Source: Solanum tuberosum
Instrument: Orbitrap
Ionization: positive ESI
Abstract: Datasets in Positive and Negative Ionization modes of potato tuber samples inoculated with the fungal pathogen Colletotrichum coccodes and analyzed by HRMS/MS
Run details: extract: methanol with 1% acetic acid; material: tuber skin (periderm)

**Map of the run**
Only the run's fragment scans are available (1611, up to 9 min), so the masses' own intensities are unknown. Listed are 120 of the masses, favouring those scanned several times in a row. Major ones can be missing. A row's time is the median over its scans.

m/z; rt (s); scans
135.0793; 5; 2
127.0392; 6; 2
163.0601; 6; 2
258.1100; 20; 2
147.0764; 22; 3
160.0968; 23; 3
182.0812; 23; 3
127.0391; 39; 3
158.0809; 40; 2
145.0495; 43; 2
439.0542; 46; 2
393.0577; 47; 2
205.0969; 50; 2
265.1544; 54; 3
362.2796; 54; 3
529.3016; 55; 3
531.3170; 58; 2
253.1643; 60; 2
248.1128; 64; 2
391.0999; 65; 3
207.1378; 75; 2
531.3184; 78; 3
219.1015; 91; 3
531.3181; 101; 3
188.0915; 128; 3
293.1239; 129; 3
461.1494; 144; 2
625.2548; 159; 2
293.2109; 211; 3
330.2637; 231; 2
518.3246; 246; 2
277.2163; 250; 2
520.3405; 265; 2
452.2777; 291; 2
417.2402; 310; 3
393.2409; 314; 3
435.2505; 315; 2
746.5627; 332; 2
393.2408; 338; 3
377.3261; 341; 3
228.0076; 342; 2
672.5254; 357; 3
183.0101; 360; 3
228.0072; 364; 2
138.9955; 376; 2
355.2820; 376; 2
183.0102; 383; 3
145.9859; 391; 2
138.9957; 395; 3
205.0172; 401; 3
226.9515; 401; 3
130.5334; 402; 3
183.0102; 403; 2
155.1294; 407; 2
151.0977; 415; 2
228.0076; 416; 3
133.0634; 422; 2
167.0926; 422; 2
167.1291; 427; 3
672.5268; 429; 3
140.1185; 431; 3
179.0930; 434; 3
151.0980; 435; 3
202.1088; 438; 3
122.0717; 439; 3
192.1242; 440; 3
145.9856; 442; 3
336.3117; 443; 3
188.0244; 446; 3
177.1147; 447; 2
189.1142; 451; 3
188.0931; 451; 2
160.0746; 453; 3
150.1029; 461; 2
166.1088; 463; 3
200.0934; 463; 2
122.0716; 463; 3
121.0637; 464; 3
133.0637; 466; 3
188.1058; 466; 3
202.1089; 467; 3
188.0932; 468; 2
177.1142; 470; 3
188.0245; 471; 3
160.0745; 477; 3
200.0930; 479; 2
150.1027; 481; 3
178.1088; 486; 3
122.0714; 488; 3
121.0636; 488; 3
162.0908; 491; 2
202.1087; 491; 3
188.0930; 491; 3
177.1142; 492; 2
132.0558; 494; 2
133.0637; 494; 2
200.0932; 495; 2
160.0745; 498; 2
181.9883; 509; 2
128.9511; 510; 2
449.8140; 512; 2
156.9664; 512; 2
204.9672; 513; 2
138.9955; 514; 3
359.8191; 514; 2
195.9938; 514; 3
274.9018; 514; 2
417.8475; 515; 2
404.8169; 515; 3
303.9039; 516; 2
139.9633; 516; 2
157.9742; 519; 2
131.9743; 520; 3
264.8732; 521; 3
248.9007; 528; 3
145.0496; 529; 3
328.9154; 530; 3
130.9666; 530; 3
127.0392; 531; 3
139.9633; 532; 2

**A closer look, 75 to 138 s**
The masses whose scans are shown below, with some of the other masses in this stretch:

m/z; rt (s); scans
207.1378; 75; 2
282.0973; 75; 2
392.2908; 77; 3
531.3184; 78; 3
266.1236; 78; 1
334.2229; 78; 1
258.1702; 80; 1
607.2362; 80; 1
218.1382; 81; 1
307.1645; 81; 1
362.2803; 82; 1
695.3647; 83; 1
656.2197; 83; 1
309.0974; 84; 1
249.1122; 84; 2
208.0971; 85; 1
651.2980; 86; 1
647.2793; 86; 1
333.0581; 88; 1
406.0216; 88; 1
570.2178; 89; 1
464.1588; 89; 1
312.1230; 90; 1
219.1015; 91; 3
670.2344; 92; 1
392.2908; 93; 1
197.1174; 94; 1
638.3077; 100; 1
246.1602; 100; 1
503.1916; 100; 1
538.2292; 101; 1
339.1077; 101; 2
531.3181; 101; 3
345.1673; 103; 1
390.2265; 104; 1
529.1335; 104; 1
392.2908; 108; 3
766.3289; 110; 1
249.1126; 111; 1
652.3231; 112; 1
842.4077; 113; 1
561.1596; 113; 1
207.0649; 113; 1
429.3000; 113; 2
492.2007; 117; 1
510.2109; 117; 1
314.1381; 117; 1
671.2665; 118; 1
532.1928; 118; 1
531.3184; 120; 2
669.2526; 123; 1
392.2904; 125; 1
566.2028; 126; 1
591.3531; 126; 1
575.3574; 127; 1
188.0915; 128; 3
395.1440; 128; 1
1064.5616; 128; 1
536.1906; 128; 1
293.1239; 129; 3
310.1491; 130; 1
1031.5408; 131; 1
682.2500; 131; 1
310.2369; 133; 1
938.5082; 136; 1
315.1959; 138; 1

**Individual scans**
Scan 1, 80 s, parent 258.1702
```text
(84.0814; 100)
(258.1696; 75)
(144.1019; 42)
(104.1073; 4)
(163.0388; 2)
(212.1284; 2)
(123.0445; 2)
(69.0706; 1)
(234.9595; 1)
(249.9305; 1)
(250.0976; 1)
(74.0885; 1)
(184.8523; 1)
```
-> Ion formula probably C13H24NO4+. Confidence 0.76.
Candidates for C13H23NO4 [M+H]+, with the chance of each: C=C(C)CC(NC(=O)C(O)CC(C)C)C(=O)OC 5% | COC(=O)C(CC1CC1)NC(=O)C(O)CC(C)C 5% | C=CCCC(NC(=O)C(O)CC(C)C)C(=O)OC 3% | not listed 87%
Assigned peaks: m/z 258.1696 precursor | m/z 144.1019 C7H14NO2+ | m/z 84.0814 C5H10N+

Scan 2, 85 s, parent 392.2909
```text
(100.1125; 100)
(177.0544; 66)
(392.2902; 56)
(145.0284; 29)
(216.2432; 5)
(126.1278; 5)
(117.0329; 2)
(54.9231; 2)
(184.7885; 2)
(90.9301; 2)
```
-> C22H38N3O3+; most likely C22H37N3O3 as [M+H]+. No structure assigned. Confidence 0.98.
Candidates for C22H37N3O3 [M+H]+, with the chance of each: COc1cc(C=CC(=O)N(CCCCN(C)C)CCCCN(C)C)ccc1O (in silico) 21% | not listed 79%
Assigned peaks: m/z 392.2902 precursor | m/z 216.2432 C12H30N3+ | m/z 177.0544 C10H9O3+ | m/z 145.0284 C9H5O2+ | m/z 126.1278 C8H16N+ | m/z 100.1125 C6H14N+

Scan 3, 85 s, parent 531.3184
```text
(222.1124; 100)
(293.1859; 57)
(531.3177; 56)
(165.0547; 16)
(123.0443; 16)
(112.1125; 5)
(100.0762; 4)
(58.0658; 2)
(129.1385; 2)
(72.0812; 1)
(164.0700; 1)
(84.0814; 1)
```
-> Level 2: Kukoamine A | C28H42N4O6 | [M+H]+ | O=C(CCc1ccc(O)c(O)c1)NCCCNCCCCNCCCNC(=O)CCc1ccc(O)c(O)c1 The isomer Kukoamine B (NCCCN(CCCCNCCCNC(=O)CCc1ccc(O)c(O)c1)C(=O)CCc1ccc(O)c(O)c1) fits about as well. (Phenols).
Assigned peaks: m/z 531.3177 precursor | m/z 293.1859 C16H25N2O3+ | m/z 222.1124 C12H16NO3+ | m/z 165.0547 C9H9O3+ | m/z 164.0700 C9H10NO2+ | m/z 129.1385 C7H17N2+ | m/z 123.0443 C7H7O2+ | m/z 112.1125 C7H14N+ | m/z 100.0762 C5H10NO+ | m/z 84.0814 C5H10N+ | m/z 72.0812 C4H10N+ | m/z 58.0658 C3H8N+

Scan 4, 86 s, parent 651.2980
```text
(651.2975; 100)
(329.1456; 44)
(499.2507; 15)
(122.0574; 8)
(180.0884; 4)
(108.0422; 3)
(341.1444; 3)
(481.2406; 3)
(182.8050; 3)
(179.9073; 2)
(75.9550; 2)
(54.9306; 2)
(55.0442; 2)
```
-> Candidate ion formulas, none certain: C31H48NaO13+, score 0.17.

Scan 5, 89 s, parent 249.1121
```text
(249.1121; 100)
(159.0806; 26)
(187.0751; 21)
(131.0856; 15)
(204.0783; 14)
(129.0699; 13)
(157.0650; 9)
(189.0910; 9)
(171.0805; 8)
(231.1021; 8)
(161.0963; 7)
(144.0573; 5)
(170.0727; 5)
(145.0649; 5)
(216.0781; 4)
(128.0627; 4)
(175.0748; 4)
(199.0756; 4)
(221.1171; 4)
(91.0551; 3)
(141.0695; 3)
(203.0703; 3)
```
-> The ion is C14H17O4+. Confidence 1.00.
Assigned peaks: m/z 249.1121 precursor | m/z 231.1021 C14H15O3+ (loss of H2O) | m/z 221.1171 C13H17O3+ (loss of CO) | m/z 216.0781 C13H12O3+• | m/z 204.0783 C12H12O3+• | m/z 203.0703 C12H11O3+ (loss of C2H6O) | m/z 199.0756 C13H11O2+ | m/z 189.0910 C12H13O2+ (loss of C2H4O2) | m/z 187.0751 C12H11O2+ (loss of C2H6O2) | m/z 175.0748 C11H11O2+ (loss of C3H6O2) | m/z 171.0805 C12H11O+ (loss of C2H6O3) | m/z 170.0727 C12H10O+• | m/z 161.0963 C11H13O+ (loss of C3H4O3) | m/z 159.0806 C11H11O+ (loss of C3H6O3) | m/z 157.0650 C11H9O+ (loss of C3H8O3) | m/z 145.0649 C10H9O+ | m/z 144.0573 C10H8O+• | m/z 141.0695 C11H9+ | m/z 131.0856 C10H11+ | m/z 129.0699 C10H9+ | m/z 128.0627 C10H8+• | m/z 91.0551 C7H7+

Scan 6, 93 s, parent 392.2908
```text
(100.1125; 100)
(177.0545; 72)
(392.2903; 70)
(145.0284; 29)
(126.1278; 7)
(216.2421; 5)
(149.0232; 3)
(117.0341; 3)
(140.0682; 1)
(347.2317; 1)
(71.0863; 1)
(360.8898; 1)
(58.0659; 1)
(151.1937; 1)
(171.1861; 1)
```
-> C22H38N3O3+; most likely C22H37N3O3 as [M+H]+. No structure assigned. Confidence 0.98.
Candidates for C22H37N3O3 [M+H]+, with the chance of each: COc1cc(C=CC(=O)N(CCCCN(C)C)CCCCN(C)C)ccc1O (in silico) 21% | not listed 79%
Assigned peaks: m/z 392.2903 precursor | m/z 177.0545 C10H9O3+ | m/z 145.0284 C9H5O2+ | m/z 126.1278 C8H16N+ | m/z 100.1125 C6H14N+

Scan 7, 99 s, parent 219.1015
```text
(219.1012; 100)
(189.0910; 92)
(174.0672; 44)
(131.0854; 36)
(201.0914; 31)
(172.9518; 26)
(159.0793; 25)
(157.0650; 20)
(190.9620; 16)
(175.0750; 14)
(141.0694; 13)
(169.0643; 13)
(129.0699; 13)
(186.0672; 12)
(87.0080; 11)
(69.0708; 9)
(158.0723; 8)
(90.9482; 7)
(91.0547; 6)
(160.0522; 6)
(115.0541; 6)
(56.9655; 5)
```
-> The ion is C13H15O3+. Confidence 1.00.
Assigned peaks: m/z 219.1012 precursor | m/z 201.0914 C13H13O2+ (loss of H2O) | m/z 189.0910 C12H13O2+ (loss of CH2O) | m/z 186.0672 C12H10O2+• | m/z 175.0750 C11H11O2+ (loss of C2H4O) | m/z 174.0672 C11H10O2+• | m/z 169.0643 C12H9O+ | m/z 157.0650 C11H9O+ (loss of C2H6O2) | m/z 141.0694 C11H9+ (loss of C2H6O3) | m/z 131.0854 C10H11+ (loss of C3H4O3) | m/z 129.0699 C10H9+ (loss of C3H6O3) | m/z 115.0541 C9H7+ | m/z 91.0547 C7H7+ | m/z 87.0080 C3H3O3+ | m/z 69.0708 C5H9+

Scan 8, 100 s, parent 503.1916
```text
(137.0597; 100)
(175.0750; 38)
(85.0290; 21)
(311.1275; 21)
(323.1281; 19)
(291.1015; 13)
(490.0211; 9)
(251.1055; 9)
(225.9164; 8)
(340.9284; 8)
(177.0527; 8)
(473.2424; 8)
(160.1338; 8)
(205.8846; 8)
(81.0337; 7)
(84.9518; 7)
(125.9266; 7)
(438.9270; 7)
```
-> [M+H-H2O]+ of C26H32O11; probably Dehydrodiconiferyl alcohol 4-O-beta-D-glucopyranoside, COc1cc(C2Oc3c(OC)cc(C=CCO)cc3C2CO)ccc1OC1OC(CO)C(O)C(O)C1O or a near isomer. Confidence 0.76.
Candidates for C26H32O11 [M+H-H2O]+, with the chance of each: Dehydrodiconiferyl alcohol 4-O-beta-D-glucopyranoside, COc1cc(C2Oc3c(OC)cc(C=CCO)cc3C2CO)ccc1OC1OC(CO)C(O)C(O)C1O 25% | not listed 75%
Assigned peaks: m/z 323.1281 C20H19O4+ | m/z 311.1275 C19H19O4+ | m/z 291.1015 C19H15O3+ | m/z 175.0750 C11H11O2+ | m/z 137.0597 C8H9O2+ | m/z 85.0290 C4H5O2+ | m/z 81.0337 C5H5O+

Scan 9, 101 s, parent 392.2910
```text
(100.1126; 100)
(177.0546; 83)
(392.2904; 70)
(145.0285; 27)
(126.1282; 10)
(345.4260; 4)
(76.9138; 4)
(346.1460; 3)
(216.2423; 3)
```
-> C22H38N3O3+; most likely C22H37N3O3 as [M+H]+. No structure assigned. Confidence 0.98.
Candidates for C22H37N3O3 [M+H]+, with the chance of each: COc1cc(C=CC(=O)N(CCCCN(C)C)CCCCN(C)C)ccc1O (in silico) 21% | not listed 79%
Assigned peaks: m/z 392.2904 precursor | m/z 177.0546 C10H9O3+ | m/z 145.0285 C9H5O2+ | m/z 126.1282 C8H16N+ | m/z 100.1126 C6H14N+

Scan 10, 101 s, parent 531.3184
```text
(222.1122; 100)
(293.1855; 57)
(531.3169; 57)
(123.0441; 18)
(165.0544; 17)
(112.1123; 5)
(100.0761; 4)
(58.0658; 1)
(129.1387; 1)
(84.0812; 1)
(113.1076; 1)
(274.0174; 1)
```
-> [M+H]+ of Kukoamine A (C28H42N4O6); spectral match. O=C(CCc1ccc(O)c(O)c1)NCCCNCCCCNCCCNC(=O)CCc1ccc(O)c(O)c1 The spectrum does not separate it from Kukoamine B (NCCCN(CCCCNCCCNC(=O)CCc1ccc(O)c(O)c1)C(=O)CCc1ccc(O)c(O)c1). (Phenols).
Assigned peaks: m/z 531.3169 precursor | m/z 293.1855 C16H25N2O3+ | m/z 222.1122 C12H16NO3+ | m/z 165.0544 C9H9O3+ | m/z 129.1387 C7H17N2+ | m/z 123.0441 C7H7O2+ | m/z 112.1123 C7H14N+ | m/z 100.0761 C5H10NO+ | m/z 84.0812 C5H10N+ | m/z 58.0658 C3H8N+

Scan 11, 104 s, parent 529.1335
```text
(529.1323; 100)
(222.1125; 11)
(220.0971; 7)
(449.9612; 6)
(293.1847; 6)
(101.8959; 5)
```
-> Ion formula probably C26H30BrN2O5+. Confidence 0.53.
Assigned peaks: m/z 529.1323 precursor | m/z 222.1125 C12H16NO3+ | m/z 220.0971 C12H14NO3+

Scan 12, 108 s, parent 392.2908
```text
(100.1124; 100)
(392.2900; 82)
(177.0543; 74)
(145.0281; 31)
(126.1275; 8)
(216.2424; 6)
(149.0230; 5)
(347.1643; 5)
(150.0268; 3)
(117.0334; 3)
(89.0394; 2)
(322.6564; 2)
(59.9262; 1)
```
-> C22H38N3O3+; most likely C22H37N3O3 as [M+H]+. No structure assigned. Confidence 0.98.
Candidates for C22H37N3O3 [M+H]+, with the chance of each: COc1cc(C=CC(=O)N(CCCCN(C)C)CCCCN(C)C)ccc1O (in silico) 21% | not listed 79%
Assigned peaks: m/z 392.2900 precursor | m/z 177.0543 C10H9O3+ | m/z 149.0230 C8H5O3+ | m/z 145.0281 C9H5O2+ | m/z 126.1275 C8H16N+ | m/z 100.1124 C6H14N+

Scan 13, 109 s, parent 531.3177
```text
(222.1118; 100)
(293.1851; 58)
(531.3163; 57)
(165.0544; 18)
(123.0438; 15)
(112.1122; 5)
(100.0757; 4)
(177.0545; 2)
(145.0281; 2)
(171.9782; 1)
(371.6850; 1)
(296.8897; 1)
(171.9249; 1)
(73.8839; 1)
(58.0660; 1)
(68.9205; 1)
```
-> [M+H]+ of Kukoamine A (C28H42N4O6); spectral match. O=C(CCc1ccc(O)c(O)c1)NCCCNCCCCNCCCNC(=O)CCc1ccc(O)c(O)c1 Could also be Kukoamine B (NCCCN(CCCCNCCCNC(=O)CCc1ccc(O)c(O)c1)C(=O)CCc1ccc(O)c(O)c1). (Benzenoids > Phenols).
Assigned peaks: m/z 531.3163 precursor | m/z 293.1851 C16H25N2O3+ | m/z 165.0544 C9H9O3+ | m/z 123.0438 C7H7O2+ | m/z 112.1122 C7H14N+ | m/z 100.0757 C5H10NO+ | m/z 58.0660 C3H8N+

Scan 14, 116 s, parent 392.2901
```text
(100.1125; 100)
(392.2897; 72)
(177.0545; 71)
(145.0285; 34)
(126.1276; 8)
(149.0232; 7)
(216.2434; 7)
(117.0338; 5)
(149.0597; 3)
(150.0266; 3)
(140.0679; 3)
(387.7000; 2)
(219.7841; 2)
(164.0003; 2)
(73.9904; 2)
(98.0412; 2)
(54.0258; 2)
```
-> C22H38N3O3+; most likely C22H37N3O3 as [M+H]+. No structure assigned. Confidence 0.98.
Candidates for C22H37N3O3 [M+H]+, with the chance of each: COc1cc(C=CC(=O)N(CCCCN(C)C)CCCCN(C)C)ccc1O (in silico) 21% | not listed 79%
Assigned peaks: m/z 392.2897 precursor | m/z 216.2434 C12H30N3+ | m/z 177.0545 C10H9O3+ | m/z 149.0232 C8H5O3+ | m/z 145.0285 C9H5O2+ | m/z 126.1276 C8H16N+ | m/z 117.0338 C8H5O+ | m/z 100.1125 C6H14N+

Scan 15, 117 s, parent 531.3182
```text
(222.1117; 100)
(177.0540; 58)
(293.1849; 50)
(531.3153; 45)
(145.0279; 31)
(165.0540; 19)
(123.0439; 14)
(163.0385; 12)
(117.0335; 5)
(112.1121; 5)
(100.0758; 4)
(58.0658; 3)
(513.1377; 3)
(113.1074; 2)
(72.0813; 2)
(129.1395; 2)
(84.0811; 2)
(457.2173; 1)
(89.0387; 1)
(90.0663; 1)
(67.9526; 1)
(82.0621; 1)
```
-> [M+H]+ of C28H42N4O6. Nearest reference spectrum Kukoamine A, O=C(CCc1ccc(O)c(O)c1)NCCCNCCCCNCCCNC(=O)CCc1ccc(O)c(O)c1; the fit is partial, so an isomer is as likely. The spectrum does not separate it from Kukoamine B (NCCCN(CCCCNCCCNC(=O)CCc1ccc(O)c(O)c1)C(=O)CCc1ccc(O)c(O)c1).
Assigned peaks: m/z 531.3153 precursor | m/z 293.1849 C16H25N2O3+ | m/z 129.1395 C7H17N2+ | m/z 123.0439 C7H7O2+ | m/z 112.1121 C7H14N+ | m/z 100.0758 C5H10NO+ | m/z 84.0811 C5H10N+ | m/z 72.0813 C4H10N+ | m/z 58.0658 C3H8N+

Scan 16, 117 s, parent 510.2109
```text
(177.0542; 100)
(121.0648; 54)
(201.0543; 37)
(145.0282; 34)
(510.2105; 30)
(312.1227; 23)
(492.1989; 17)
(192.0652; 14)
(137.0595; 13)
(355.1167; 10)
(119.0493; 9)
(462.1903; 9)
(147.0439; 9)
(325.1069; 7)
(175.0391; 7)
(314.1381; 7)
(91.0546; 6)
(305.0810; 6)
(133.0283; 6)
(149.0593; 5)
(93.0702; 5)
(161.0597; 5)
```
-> Likely Erythro-canabisine H, COc1cc(C(O)C(CO)Oc2ccc(C=CC(=O)NCCc3ccc(O)cc3)cc2OC)ccc1O (C28H31NO8, [M+H]+). Confidence 0.75. Class: Lignan glycosides.
Candidates for C28H31NO8 [M+H]+, with the chance of each: Erythro-canabisine H, COc1cc(C(O)C(CO)Oc2ccc(C=CC(=O)NCCc3ccc(O)cc3)cc2OC)ccc1O 75% | not listed 25%
Assigned peaks: m/z 510.2105 precursor | m/z 462.1903 C27H28NO6+ (loss of CH4O2) | m/z 355.1167 C20H19O6+ | m/z 325.1069 C19H17O5+ | m/z 314.1381 C18H20NO4+ | m/z 312.1227 C18H18NO4+ | m/z 305.0810 C19H13O4+ | m/z 201.0543 C12H9O3+ | m/z 192.0652 C10H10NO3+ | m/z 177.0542 C10H9O3+ feruloyl acylium | m/z 175.0391 C10H7O3+ | m/z 161.0597 C10H9O2+ | m/z 149.0593 C9H9O2+ | m/z 147.0439 C9H7O2+ coumaroyl acylium | m/z 145.0282 C9H5O2+ | m/z 137.0595 C8H9O2+ | m/z 133.0283 C8H5O2+ | m/z 121.0648 C8H9O+ | m/z 119.0493 C8H7O+ | m/z 93.0702 C7H9+ | m/z 91.0546 C7H7+ benzyl/tropylium

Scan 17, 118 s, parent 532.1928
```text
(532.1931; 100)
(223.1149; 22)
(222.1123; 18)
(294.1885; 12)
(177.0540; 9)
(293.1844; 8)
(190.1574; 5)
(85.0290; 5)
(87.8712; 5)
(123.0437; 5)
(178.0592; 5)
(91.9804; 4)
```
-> Comes out with scan 16, and the two masses fit one molecule, C28H31NO8, as [M+H]+ there and [M+Na]+ here. So this ion is probably C28H31NNaO8+.

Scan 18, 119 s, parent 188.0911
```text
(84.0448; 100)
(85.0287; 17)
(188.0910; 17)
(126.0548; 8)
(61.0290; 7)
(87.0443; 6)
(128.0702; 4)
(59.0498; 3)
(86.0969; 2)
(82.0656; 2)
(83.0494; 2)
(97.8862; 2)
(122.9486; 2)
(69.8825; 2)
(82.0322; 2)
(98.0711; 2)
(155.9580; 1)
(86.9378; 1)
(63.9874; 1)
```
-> The ion is C8H14NO4+. Confidence 1.00.
Candidates for C8H15NO5 [M+H-H2O]+, with the chance of each: 2-(Acetylamino)-2,6-Dideoxy-Alpha-Galactopyranose, CC(=O)NC1C(O)OC(C)C(O)C1O 44% | N-(3,4,5-trihydroxy-6-methyloxan-2-yl)acetamide, CC(=O)NC1OC(C)C(O)C(O)C1O 5% | not listed 51%
Assigned peaks: m/z 188.0910 precursor | m/z 128.0702 C6H10NO2+ (loss of C2H4O2) | m/z 126.0548 C6H8NO2+ (loss of C2H6O2) | m/z 87.0443 C4H7O2+ | m/z 85.0287 C4H5O2+ | m/z 84.0448 C4H6NO+ | m/z 61.0290 C2H5O2+

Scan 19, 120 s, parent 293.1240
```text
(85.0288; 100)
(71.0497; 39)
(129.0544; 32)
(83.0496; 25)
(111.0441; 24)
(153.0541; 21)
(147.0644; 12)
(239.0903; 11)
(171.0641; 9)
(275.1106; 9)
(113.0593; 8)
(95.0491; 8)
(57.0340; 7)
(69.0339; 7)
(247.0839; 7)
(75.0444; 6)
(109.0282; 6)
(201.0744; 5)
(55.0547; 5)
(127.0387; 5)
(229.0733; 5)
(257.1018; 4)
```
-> The ion is C12H21O8+. Confidence 1.00.
Assigned peaks: m/z 257.1018 C12H17O6+ (loss of 2 H2O) | m/z 153.0541 C8H9O3+ | m/z 129.0544 C6H9O3+ | m/z 127.0387 C6H7O3+ | m/z 113.0593 C6H9O2+ | m/z 111.0441 C6H7O2+ | m/z 109.0282 C6H5O2+ | m/z 95.0491 C6H7O+ | m/z 85.0288 C4H5O2+ | m/z 83.0496 C5H7O+ | m/z 75.0444 C3H7O2+ | m/z 71.0497 C4H7O+ | m/z 69.0339 C4H5O+ | m/z 57.0340 C3H5O+ | m/z 55.0547 C4H7+

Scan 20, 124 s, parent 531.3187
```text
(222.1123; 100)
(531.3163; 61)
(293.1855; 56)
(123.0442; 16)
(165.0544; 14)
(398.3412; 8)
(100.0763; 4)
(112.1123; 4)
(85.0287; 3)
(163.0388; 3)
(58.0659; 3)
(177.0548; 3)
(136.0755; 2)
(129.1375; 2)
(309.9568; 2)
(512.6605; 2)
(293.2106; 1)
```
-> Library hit: Kukoamine A; C28H42N4O6; [M+H]+; O=C(CCc1ccc(O)c(O)c1)NCCCNCCCCNCCCNC(=O)CCc1ccc(O)c(O)c1. Alternative with the same formula: Kukoamine B (NCCCN(CCCCNCCCNC(=O)CCc1ccc(O)c(O)c1)C(=O)CCc1ccc(O)c(O)c1).
Assigned peaks: m/z 531.3163 precursor | m/z 293.1855 C16H25N2O3+ | m/z 222.1123 C12H16NO3+ | m/z 165.0544 C9H9O3+ | m/z 136.0755 C8H10NO+ | m/z 123.0442 C7H7O2+ | m/z 112.1123 C7H14N+ | m/z 100.0763 C5H10NO+ | m/z 58.0659 C3H8N+

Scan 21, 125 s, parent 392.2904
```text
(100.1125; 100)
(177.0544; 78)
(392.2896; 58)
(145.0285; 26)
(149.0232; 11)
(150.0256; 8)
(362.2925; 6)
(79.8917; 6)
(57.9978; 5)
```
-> C22H38N3O3+; most likely C22H37N3O3 as [M+H]+. No structure assigned. Confidence 0.96.
Candidates for C22H37N3O3 [M+H]+, with the chance of each: COc1cc(C=CC(=O)N(CCCCN(C)C)CCCCN(C)C)ccc1O (in silico) 21% | not listed 79%
Assigned peaks: m/z 392.2896 precursor | m/z 177.0544 C10H9O3+ | m/z 149.0232 C8H5O3+ | m/z 145.0285 C9H5O2+ | m/z 100.1125 C6H14N+

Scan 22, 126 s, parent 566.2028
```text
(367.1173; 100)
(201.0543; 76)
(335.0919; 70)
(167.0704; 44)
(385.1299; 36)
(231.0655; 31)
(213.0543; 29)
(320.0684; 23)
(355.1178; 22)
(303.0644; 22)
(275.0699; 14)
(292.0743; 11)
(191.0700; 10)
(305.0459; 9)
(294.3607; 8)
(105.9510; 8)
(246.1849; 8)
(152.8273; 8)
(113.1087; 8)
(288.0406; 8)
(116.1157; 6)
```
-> Ion formula probably C30H32NO10+. Confidence 0.77.
Assigned peaks: m/z 385.1299 C21H21O7+ | m/z 367.1173 C21H19O6+ | m/z 355.1178 C20H19O6+ | m/z 335.0919 C20H15O5+ | m/z 320.0684 C19H12O5+• | m/z 303.0644 C19H11O4+ | m/z 292.0743 C18H12O4+• | m/z 275.0699 C18H11O3+ | m/z 246.1849 C16H24NO+ | m/z 231.0655 C13H11O4+ | m/z 213.0543 C13H9O3+ | m/z 201.0543 C12H9O3+ | m/z 191.0700 C11H11O3+ | m/z 167.0704 C9H11O3+

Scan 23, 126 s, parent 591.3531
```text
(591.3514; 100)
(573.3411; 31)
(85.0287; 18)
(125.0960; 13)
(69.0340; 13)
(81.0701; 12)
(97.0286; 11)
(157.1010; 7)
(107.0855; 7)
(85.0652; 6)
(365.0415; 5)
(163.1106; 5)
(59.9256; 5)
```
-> Ion formula probably C33H51O9+. Confidence 0.67.
Assigned peaks: m/z 591.3514 precursor | m/z 573.3411 C33H49O8+ (loss of H2O) | m/z 157.1010 C12H13+ | m/z 125.0960 C8H13O+ | m/z 107.0855 C8H11+ | m/z 97.0286 C5H5O2+ | m/z 85.0652 C5H9O+ | m/z 85.0287 C4H5O2+ | m/z 81.0701 C6H9+ | m/z 69.0340 C4H5O+

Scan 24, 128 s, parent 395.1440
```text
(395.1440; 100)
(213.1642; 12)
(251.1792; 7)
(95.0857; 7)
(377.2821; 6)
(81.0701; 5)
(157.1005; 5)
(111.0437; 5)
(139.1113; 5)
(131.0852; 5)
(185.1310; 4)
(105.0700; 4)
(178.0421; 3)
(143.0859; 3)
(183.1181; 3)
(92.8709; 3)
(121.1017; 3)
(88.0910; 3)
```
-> Fragments with one fitting formula: 143.0859 C11H11+, 131.0852 C10H11+, 121.1017 C9H13+, 105.0700 C8H9+, 95.0857 C7H11+, 81.0701 C6H9+.

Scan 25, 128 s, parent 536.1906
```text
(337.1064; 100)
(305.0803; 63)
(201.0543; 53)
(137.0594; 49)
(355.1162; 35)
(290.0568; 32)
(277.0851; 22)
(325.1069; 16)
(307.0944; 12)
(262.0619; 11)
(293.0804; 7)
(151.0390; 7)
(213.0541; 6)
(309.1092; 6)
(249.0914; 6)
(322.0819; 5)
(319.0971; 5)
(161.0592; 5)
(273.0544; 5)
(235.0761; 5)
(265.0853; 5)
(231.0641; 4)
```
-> Ion formula probably C29H30NO9+. Confidence 0.88.
Assigned peaks: m/z 355.1162 C20H19O6+ | m/z 337.1064 C20H17O5+ | m/z 325.1069 C19H17O5+ | m/z 319.0971 C20H15O4+ | m/z 305.0803 C19H13O4+ | m/z 293.0804 C18H13O4+ | m/z 290.0568 C18H10O4+• | m/z 277.0851 C18H13O3+ | m/z 265.0853 C17H13O3+ | m/z 262.0619 C17H10O3+• | m/z 249.0914 C17H13O2+ | m/z 235.0761 C16H11O2+ | m/z 213.0541 C13H9O3+ | m/z 201.0543 C12H9O3+ | m/z 161.0592 C10H9O2+ | m/z 151.0390 C8H7O3+ | m/z 137.0594 C8H9O2+

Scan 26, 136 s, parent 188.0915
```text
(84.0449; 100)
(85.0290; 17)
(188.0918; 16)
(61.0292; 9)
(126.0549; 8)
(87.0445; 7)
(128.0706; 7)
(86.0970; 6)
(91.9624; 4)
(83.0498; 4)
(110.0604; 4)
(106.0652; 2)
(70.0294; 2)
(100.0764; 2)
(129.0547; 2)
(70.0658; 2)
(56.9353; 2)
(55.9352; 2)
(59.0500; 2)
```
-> The ion is C8H14NO4+. Confidence 1.00.
Assigned peaks: m/z 188.0918 precursor | m/z 128.0706 C6H10NO2+ (loss of C2H4O2) | m/z 126.0549 C6H8NO2+ (loss of C2H6O2) | m/z 87.0445 C4H7O2+ | m/z 86.0970 C5H12N+ | m/z 85.0290 C4H5O2+ | m/z 84.0449 C4H6NO+ | m/z 83.0498 C5H7O+ | m/z 61.0292 C2H5O2+

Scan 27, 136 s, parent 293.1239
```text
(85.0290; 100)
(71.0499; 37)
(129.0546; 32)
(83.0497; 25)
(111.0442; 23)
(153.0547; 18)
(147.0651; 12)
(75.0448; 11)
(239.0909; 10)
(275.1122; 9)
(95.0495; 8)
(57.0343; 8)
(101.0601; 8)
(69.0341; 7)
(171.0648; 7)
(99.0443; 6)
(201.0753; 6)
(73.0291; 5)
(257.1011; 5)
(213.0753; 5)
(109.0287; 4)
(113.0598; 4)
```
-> The ion is C12H21O8+. Confidence 1.00.
Assigned peaks: m/z 275.1122 C12H19O7+ (loss of H2O) | m/z 257.1011 C12H17O6+ (loss of 2 H2O) | m/z 239.0909 C12H15O5+ (loss of 3 H2O) | m/z 213.0753 C10H13O5+ | m/z 201.0753 C9H13O5+ (loss of C3H8O3) | m/z 171.0648 C8H11O4+ | m/z 153.0547 C8H9O3+ | m/z 147.0651 C6H11O4+ | m/z 129.0546 C6H9O3+ | m/z 113.0598 C6H9O2+ | m/z 111.0442 C6H7O2+ | m/z 109.0287 C6H5O2+ | m/z 101.0601 C5H9O2+ | m/z 99.0443 C5H7O2+ | m/z 95.0495 C6H7O+ | m/z 85.0290 C4H5O2+ | m/z 83.0497 C5H7O+ | m/z 75.0448 C3H7O2+ | m/z 73.0291 C3H5O2+ | m/z 71.0499 C4H7O+ | m/z 69.0341 C4H5O+ | m/z 57.0343 C3H5O+

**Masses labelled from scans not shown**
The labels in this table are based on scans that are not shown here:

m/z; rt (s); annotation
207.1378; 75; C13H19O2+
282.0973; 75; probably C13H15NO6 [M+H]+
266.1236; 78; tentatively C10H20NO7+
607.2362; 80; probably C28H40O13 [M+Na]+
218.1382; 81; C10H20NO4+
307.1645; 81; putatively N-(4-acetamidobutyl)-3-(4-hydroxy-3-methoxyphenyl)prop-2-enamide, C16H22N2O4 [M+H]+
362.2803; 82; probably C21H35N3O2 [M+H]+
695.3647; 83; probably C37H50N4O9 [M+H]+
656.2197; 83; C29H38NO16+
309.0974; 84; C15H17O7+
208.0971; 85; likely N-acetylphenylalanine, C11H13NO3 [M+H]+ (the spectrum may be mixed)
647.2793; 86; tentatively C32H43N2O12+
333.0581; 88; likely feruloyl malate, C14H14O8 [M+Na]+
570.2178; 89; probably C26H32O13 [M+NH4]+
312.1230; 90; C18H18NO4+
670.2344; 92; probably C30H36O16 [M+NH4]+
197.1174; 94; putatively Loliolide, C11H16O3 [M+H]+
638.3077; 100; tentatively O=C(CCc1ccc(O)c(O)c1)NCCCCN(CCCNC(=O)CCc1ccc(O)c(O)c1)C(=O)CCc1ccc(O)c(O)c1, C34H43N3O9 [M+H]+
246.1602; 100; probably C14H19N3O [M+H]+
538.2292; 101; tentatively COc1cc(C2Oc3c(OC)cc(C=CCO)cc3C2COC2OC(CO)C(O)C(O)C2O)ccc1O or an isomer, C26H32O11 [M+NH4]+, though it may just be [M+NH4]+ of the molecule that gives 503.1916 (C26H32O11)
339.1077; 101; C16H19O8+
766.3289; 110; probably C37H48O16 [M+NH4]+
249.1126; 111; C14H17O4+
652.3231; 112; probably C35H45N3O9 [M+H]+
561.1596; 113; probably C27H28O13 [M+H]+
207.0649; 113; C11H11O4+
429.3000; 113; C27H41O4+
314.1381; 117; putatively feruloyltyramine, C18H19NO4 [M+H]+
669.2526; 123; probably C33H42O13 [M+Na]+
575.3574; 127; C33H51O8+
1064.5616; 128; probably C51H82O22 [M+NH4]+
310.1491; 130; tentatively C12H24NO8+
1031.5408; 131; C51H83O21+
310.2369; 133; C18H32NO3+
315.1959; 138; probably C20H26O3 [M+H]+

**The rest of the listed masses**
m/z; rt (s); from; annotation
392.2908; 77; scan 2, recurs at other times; probably C22H37N3O3 [M+H]+ (perhaps background, or a peak's tail)
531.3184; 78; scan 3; putatively Kukoamine A or an isomer, C28H42N4O6 [M+H]+
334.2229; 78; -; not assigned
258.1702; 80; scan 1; tentatively C13H24NO4+
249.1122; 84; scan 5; C14H17O4+
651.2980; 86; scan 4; not assigned
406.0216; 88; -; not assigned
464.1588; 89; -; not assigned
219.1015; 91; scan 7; C13H15O3+
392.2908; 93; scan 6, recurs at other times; probably C22H37N3O3 [M+H]+ (perhaps background, or a peak's tail)
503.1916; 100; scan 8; likely Dehydrodiconiferyl alcohol 4-O-beta-D-glucopyranoside or an isomer, C26H32O11 [M+H-H2O]+
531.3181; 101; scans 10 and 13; putatively Kukoamine A or an isomer, C28H42N4O6 [M+H]+
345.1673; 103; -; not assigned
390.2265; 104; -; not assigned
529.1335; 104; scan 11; tentatively C26H30BrN2O5+
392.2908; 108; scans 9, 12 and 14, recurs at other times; probably C22H37N3O3 [M+H]+ (perhaps background, or a peak's tail)
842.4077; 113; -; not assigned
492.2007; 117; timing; probably [M+H-H2O]+ of the molecule that gives 510.2109 (likely Erythro-canabisine H)
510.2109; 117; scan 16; likely Erythro-canabisine H, C28H31NO8 [M+H]+
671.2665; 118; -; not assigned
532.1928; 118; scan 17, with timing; probably [M+Na]+ of the molecule that gives 510.2109 (likely Erythro-canabisine H)
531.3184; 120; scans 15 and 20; putatively Kukoamine A or an isomer, C28H42N4O6 [M+H]+
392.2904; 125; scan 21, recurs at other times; probably C22H37N3O3 [M+H]+ (perhaps background, or a peak's tail)
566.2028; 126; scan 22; tentatively C30H32NO10+
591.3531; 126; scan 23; tentatively C33H51O9+
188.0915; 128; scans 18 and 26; C8H14NO4+
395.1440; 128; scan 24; not assigned
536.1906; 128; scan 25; tentatively C29H30NO9+
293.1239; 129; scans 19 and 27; C12H21O8+
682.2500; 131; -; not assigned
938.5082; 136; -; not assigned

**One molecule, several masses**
- At 117 s, 3 masses probably come from one molecule, likely Erythro-canabisine H (C28H31NO8): 510.2109 [M+H]+, 532.1928 [M+Na]+ and 492.2007 [M+H-H2O]+.